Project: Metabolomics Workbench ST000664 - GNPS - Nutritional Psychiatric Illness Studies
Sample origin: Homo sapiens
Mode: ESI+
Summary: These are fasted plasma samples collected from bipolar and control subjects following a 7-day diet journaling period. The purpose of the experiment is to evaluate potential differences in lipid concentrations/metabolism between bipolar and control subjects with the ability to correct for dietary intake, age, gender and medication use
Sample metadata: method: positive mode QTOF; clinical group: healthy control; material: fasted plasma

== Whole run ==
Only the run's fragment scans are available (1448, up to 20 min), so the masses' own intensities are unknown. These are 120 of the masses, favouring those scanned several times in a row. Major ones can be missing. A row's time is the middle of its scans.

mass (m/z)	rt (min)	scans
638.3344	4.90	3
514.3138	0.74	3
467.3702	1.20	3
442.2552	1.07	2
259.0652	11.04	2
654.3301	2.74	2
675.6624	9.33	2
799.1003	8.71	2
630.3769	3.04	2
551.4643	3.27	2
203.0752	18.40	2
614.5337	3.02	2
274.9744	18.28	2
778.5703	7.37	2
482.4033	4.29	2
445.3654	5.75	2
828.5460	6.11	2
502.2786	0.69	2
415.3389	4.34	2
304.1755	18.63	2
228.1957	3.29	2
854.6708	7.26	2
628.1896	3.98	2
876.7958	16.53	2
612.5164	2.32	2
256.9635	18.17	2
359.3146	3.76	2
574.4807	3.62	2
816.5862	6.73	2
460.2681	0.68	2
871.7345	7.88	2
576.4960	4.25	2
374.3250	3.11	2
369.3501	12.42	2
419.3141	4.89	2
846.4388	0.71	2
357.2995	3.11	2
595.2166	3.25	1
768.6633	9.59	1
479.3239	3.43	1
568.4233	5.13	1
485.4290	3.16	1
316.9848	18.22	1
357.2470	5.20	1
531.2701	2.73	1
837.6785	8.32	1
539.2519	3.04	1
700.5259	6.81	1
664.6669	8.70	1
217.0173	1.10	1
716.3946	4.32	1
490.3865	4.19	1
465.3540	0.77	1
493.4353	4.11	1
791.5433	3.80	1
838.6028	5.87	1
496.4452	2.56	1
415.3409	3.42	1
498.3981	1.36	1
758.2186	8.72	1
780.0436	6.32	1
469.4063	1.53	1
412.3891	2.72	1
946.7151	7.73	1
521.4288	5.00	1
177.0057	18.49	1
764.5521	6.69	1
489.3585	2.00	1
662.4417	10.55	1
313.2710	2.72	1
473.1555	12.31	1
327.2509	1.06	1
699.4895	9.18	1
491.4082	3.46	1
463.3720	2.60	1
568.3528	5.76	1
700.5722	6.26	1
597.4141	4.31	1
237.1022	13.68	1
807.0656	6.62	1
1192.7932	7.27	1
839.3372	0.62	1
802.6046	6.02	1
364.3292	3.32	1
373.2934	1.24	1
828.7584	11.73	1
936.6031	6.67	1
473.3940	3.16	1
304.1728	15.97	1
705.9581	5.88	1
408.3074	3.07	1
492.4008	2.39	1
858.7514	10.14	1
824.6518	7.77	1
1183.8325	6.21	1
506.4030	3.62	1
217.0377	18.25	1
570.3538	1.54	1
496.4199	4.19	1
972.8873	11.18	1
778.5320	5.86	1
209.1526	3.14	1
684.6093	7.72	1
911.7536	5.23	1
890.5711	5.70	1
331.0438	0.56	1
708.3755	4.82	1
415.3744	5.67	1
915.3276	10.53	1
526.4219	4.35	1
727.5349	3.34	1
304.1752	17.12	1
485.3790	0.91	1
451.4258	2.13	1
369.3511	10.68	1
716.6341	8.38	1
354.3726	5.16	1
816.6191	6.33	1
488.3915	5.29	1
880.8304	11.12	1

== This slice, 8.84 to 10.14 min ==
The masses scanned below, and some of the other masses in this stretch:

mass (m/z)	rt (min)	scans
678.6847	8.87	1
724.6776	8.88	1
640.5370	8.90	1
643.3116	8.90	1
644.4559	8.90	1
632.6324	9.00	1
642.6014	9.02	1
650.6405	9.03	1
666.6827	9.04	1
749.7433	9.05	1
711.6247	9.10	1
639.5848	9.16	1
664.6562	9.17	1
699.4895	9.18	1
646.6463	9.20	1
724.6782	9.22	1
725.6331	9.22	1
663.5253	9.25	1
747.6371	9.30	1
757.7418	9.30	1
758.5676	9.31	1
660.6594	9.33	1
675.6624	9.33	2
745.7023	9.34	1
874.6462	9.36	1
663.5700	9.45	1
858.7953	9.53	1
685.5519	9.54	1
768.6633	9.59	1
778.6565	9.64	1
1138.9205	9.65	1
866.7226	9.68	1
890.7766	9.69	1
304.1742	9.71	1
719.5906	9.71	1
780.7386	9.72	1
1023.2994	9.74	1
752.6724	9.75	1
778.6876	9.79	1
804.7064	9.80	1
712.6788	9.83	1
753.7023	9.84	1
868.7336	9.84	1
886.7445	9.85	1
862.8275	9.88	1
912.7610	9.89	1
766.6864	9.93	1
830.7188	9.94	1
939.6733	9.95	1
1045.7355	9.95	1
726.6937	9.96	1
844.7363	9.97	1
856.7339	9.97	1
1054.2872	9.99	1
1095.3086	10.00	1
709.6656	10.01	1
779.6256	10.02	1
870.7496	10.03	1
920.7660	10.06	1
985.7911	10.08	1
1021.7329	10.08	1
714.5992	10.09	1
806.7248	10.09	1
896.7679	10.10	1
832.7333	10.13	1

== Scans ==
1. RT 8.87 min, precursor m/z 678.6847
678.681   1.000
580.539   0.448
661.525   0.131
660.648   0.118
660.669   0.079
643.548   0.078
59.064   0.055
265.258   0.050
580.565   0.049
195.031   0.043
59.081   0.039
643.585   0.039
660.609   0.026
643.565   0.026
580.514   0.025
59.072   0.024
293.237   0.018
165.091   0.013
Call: Reads as inorganic or metal-containing ion. This scan alone may not settle the call.

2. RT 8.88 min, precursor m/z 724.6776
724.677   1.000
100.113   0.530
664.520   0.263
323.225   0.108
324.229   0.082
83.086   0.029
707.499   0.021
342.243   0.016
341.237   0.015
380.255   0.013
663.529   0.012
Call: By mass alone: 100.113 C6H14N+, 83.086 C6H11+. No formula scored well. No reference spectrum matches.

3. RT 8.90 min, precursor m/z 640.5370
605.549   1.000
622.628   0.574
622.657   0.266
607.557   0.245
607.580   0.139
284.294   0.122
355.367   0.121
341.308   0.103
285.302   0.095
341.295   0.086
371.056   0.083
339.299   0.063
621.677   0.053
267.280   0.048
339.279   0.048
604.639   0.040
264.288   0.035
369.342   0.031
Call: Reads as inorganic or metal-containing ion. This scan alone may not settle the call.

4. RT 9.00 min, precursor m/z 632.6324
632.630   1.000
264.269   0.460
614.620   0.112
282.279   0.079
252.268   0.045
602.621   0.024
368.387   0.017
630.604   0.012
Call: Fragment formulas: 602.621 C41H80NO+, 282.279 C18H36NO+, 264.269 C18H34N+, 252.268 C17H34N+. The ion is C42H82NO2+. Class: Sphingolipids.

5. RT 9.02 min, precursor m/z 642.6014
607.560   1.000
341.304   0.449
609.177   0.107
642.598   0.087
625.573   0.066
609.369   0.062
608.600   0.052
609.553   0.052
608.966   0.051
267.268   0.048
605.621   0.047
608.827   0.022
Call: The ion is C39H80NO5+. This scan alone may not settle the call.

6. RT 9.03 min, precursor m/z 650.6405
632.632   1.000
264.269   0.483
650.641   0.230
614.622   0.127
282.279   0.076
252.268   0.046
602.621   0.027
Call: Fragment formulas: 632.632 C42H82NO2+, 614.622 C42H80NO+, 282.279 C18H36NO+, 264.269 C18H34N+. Lipid: Cer 18:1;O2/24:0 (C42H83NO3, [M+H]+).

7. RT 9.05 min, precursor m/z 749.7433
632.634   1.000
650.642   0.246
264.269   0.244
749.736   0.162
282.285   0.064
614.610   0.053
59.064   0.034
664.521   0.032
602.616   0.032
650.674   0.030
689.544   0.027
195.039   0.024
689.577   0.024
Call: Assigned ions: 650.642 C42H84NO3+, 632.634 C42H82NO2+, 264.269 C18H34N+. Probably Cer 48:2;O2, C48H93NO3, as [M+NH4]+.

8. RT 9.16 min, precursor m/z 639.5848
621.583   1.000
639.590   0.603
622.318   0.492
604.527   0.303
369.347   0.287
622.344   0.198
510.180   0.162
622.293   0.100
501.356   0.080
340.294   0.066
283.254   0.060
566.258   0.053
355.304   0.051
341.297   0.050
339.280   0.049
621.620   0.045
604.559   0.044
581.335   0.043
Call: The ion is C40H79O5+. This scan alone may not settle the call.

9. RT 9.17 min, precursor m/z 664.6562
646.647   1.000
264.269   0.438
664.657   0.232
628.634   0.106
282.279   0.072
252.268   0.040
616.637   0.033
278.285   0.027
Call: The fragments point to ceramide: Cer 18:1;O2/25:0, C43H85NO3, [M+H]+.

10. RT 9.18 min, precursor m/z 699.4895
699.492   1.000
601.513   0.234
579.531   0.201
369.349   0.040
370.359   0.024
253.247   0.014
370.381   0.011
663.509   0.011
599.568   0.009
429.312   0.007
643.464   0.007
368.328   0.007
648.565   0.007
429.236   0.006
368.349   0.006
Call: Ion formula probably C37H73NaO8P+. This scan alone may not settle the call.

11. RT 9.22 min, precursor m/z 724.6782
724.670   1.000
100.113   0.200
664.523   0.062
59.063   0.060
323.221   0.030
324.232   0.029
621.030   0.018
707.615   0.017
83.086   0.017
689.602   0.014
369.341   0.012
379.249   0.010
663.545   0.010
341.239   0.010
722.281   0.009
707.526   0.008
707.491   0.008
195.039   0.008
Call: By mass alone: 100.113 C6H14N+, 83.086 C6H11+. No formula scored well. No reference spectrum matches.

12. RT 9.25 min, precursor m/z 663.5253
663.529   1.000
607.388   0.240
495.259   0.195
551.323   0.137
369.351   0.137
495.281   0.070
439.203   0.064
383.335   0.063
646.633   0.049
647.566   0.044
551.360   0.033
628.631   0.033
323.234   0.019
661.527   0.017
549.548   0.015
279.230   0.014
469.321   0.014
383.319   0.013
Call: Ion formula probably C39H76KO5+. This ion alone may not settle the call.

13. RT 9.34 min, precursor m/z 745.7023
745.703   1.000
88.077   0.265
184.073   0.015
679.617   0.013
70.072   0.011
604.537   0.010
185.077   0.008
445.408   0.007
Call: By mass alone: 88.077 C4H10NO+. Formula candidates: C44H93N2O6+ 0.10. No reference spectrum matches.

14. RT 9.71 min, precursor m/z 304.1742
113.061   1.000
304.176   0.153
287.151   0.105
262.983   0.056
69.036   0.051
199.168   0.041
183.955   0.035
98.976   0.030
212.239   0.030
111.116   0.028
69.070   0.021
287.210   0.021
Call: Ion formula probably C14H26NO6+. This spectrum alone may not be enough to confirm it.
Candidates for C14H22O6 [M+NH4]+, with the chance of each:
  56% C=C(C)C(=O)OCCOCCOCCOC(=O)C(=C)C
  44% other

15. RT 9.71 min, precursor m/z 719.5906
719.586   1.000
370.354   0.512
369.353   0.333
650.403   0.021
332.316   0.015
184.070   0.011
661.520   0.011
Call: Formula candidates: C43H79N2O6+ 0.10. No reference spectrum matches.

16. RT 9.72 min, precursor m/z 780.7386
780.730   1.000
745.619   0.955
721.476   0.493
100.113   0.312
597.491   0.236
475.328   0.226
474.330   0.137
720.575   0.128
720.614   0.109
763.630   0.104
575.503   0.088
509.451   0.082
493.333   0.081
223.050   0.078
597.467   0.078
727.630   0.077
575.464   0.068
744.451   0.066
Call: Ion formula probably C49H98NO5+. This scan alone may not settle the call.

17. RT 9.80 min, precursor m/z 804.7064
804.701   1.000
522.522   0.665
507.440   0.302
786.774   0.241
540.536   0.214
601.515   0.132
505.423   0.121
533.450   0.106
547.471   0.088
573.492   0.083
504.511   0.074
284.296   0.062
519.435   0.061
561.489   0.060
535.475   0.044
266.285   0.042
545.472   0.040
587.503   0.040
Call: Level 4: C50H94NO6+.

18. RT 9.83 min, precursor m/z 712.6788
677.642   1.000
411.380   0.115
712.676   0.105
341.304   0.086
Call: Assigned product ions: 677.642 C44H85O4+, 341.304 C21H41O3+. Likely formula C44H86O5 ([M+NH4]+, ion C44H90NO5+).

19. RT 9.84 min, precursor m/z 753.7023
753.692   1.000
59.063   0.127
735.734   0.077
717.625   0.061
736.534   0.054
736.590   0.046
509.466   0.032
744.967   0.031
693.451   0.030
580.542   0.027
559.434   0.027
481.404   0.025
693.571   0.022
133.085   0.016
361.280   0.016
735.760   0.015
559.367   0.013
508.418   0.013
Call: Ion formula probably C46H93N2O5+. This ion alone may not settle the call.

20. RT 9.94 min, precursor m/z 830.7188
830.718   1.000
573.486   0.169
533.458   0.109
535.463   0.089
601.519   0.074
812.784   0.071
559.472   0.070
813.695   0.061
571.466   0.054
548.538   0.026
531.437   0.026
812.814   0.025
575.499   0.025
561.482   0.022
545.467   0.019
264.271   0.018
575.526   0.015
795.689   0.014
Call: The ion is C52H96NO6+.

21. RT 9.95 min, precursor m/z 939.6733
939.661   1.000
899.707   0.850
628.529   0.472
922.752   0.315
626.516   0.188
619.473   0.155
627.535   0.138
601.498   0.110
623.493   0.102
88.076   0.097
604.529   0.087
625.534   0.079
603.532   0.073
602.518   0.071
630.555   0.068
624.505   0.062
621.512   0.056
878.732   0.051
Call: Ion formula probably C59H96KO6+. This ion alone may not settle the call.

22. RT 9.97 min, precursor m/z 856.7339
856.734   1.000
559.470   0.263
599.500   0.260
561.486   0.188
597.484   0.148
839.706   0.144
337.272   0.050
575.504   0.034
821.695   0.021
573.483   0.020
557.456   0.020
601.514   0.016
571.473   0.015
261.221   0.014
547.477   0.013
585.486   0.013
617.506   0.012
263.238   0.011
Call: Fragments: 561.486 C36H65O4+, 559.470 C36H63O4+. The ion is C54H98NO6+.

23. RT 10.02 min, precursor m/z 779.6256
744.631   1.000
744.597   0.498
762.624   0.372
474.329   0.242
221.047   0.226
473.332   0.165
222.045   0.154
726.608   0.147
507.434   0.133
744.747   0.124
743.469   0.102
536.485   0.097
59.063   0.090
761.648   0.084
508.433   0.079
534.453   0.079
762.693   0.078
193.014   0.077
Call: Mass differences fit H2O + NH3 to 744.597. Ion formula probably C49H83N2O5+. This ion alone may not settle the call.

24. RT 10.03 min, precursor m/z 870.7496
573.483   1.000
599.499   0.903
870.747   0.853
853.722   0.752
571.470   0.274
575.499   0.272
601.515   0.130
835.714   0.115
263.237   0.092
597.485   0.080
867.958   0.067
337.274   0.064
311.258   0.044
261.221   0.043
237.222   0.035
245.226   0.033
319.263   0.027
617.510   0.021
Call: Fragments: 835.714 C55H95O5+, 571.470 C37H63O4+, 263.237 C18H31O+. Formula only (level 4): ion C55H100NO6+; adduct uncertain.

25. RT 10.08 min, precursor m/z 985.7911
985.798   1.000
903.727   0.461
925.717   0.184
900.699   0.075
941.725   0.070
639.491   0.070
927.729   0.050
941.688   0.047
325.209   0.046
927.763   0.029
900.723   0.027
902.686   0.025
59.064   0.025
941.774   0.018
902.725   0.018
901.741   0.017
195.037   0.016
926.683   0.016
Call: Ion formula probably C63H105N2O6+. This ion alone may not settle the call.

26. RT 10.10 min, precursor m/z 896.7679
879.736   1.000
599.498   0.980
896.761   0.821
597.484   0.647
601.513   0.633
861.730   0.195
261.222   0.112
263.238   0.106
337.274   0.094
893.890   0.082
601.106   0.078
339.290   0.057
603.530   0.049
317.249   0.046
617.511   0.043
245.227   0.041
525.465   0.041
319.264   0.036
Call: Peaks explained: 861.730 C57H97O5+, 337.274 C21H37O3+, 263.238 C18H31O+, 261.222 C18H29O+. Precursor ion composition C57H102NO6+; no structure assigned.

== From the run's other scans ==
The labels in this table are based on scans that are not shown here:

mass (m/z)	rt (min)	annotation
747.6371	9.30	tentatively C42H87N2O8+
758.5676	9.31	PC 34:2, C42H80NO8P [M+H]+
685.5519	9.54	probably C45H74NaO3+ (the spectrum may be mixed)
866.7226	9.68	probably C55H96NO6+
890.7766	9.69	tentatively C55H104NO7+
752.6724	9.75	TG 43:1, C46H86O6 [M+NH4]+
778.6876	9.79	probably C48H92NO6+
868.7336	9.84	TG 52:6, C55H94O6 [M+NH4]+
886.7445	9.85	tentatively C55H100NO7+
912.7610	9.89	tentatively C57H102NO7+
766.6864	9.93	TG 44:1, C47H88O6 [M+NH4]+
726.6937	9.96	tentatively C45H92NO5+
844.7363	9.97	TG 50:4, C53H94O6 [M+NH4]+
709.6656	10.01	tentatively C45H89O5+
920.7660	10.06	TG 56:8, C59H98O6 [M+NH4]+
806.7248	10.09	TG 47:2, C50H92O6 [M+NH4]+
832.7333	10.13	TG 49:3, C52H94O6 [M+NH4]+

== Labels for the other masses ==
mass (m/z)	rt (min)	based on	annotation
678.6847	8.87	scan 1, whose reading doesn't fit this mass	not assigned
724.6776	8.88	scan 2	not assigned
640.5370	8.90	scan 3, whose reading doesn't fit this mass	not assigned
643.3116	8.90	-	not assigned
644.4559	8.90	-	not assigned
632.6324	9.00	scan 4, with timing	probably [M+H-H2O]+ of the molecule that gives 650.6405 (Cer 18:1;O2/24:0)
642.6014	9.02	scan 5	probably C39H80NO5+
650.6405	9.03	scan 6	Cer 18:1;O2/24:0, C42H83NO3 [M+H]+
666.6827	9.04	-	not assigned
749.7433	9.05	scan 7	likely Cer 48:2;O2, C48H93NO3 [M+NH4]+
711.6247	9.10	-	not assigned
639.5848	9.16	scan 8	probably C40H79O5+
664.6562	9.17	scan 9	Cer 18:1;O2/25:0, C43H85NO3 [M+H]+
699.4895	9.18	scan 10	tentatively C37H73NaO8P+
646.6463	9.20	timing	probably [M+H-H2O]+ of the molecule that gives 664.6562 (Cer 18:1;O2/25:0)
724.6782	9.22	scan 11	not assigned
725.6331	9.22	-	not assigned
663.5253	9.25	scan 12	tentatively C39H76KO5+
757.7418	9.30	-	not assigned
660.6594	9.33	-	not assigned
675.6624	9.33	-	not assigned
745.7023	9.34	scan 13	not assigned
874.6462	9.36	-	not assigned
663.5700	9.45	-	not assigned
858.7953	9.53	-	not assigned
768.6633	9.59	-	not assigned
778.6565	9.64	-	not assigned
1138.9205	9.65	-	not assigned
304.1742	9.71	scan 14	tentatively C14H26NO6+
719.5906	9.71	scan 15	not assigned
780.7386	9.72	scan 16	tentatively C49H98NO5+
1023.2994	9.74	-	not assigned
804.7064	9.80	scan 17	C50H94NO6+
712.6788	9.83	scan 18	probably C44H86O5 [M+NH4]+
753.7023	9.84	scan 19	tentatively C46H93N2O5+
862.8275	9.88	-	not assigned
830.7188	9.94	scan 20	C52H96NO6+
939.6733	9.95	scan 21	tentatively C59H96KO6+
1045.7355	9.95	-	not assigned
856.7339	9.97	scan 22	probably C54H98NO6+
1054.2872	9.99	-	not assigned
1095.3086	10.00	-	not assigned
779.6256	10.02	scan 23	tentatively C49H83N2O5+
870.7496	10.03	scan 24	C55H100NO6+
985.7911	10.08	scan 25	tentatively C63H105N2O6+
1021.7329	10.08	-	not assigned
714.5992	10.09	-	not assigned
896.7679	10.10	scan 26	C57H102NO6+

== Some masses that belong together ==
- At 9.03 min, 2 masses probably come from one molecule, Cer 18:1;O2/24:0 (C42H83NO3): 650.6405 [M+H]+ and 632.6324 [M+H-H2O]+.
- At 9.17 min, 2 masses probably come from one molecule, Cer 18:1;O2/25:0 (C43H85NO3): 664.6562 [M+H]+ and 646.6463 [M+H-H2O]+.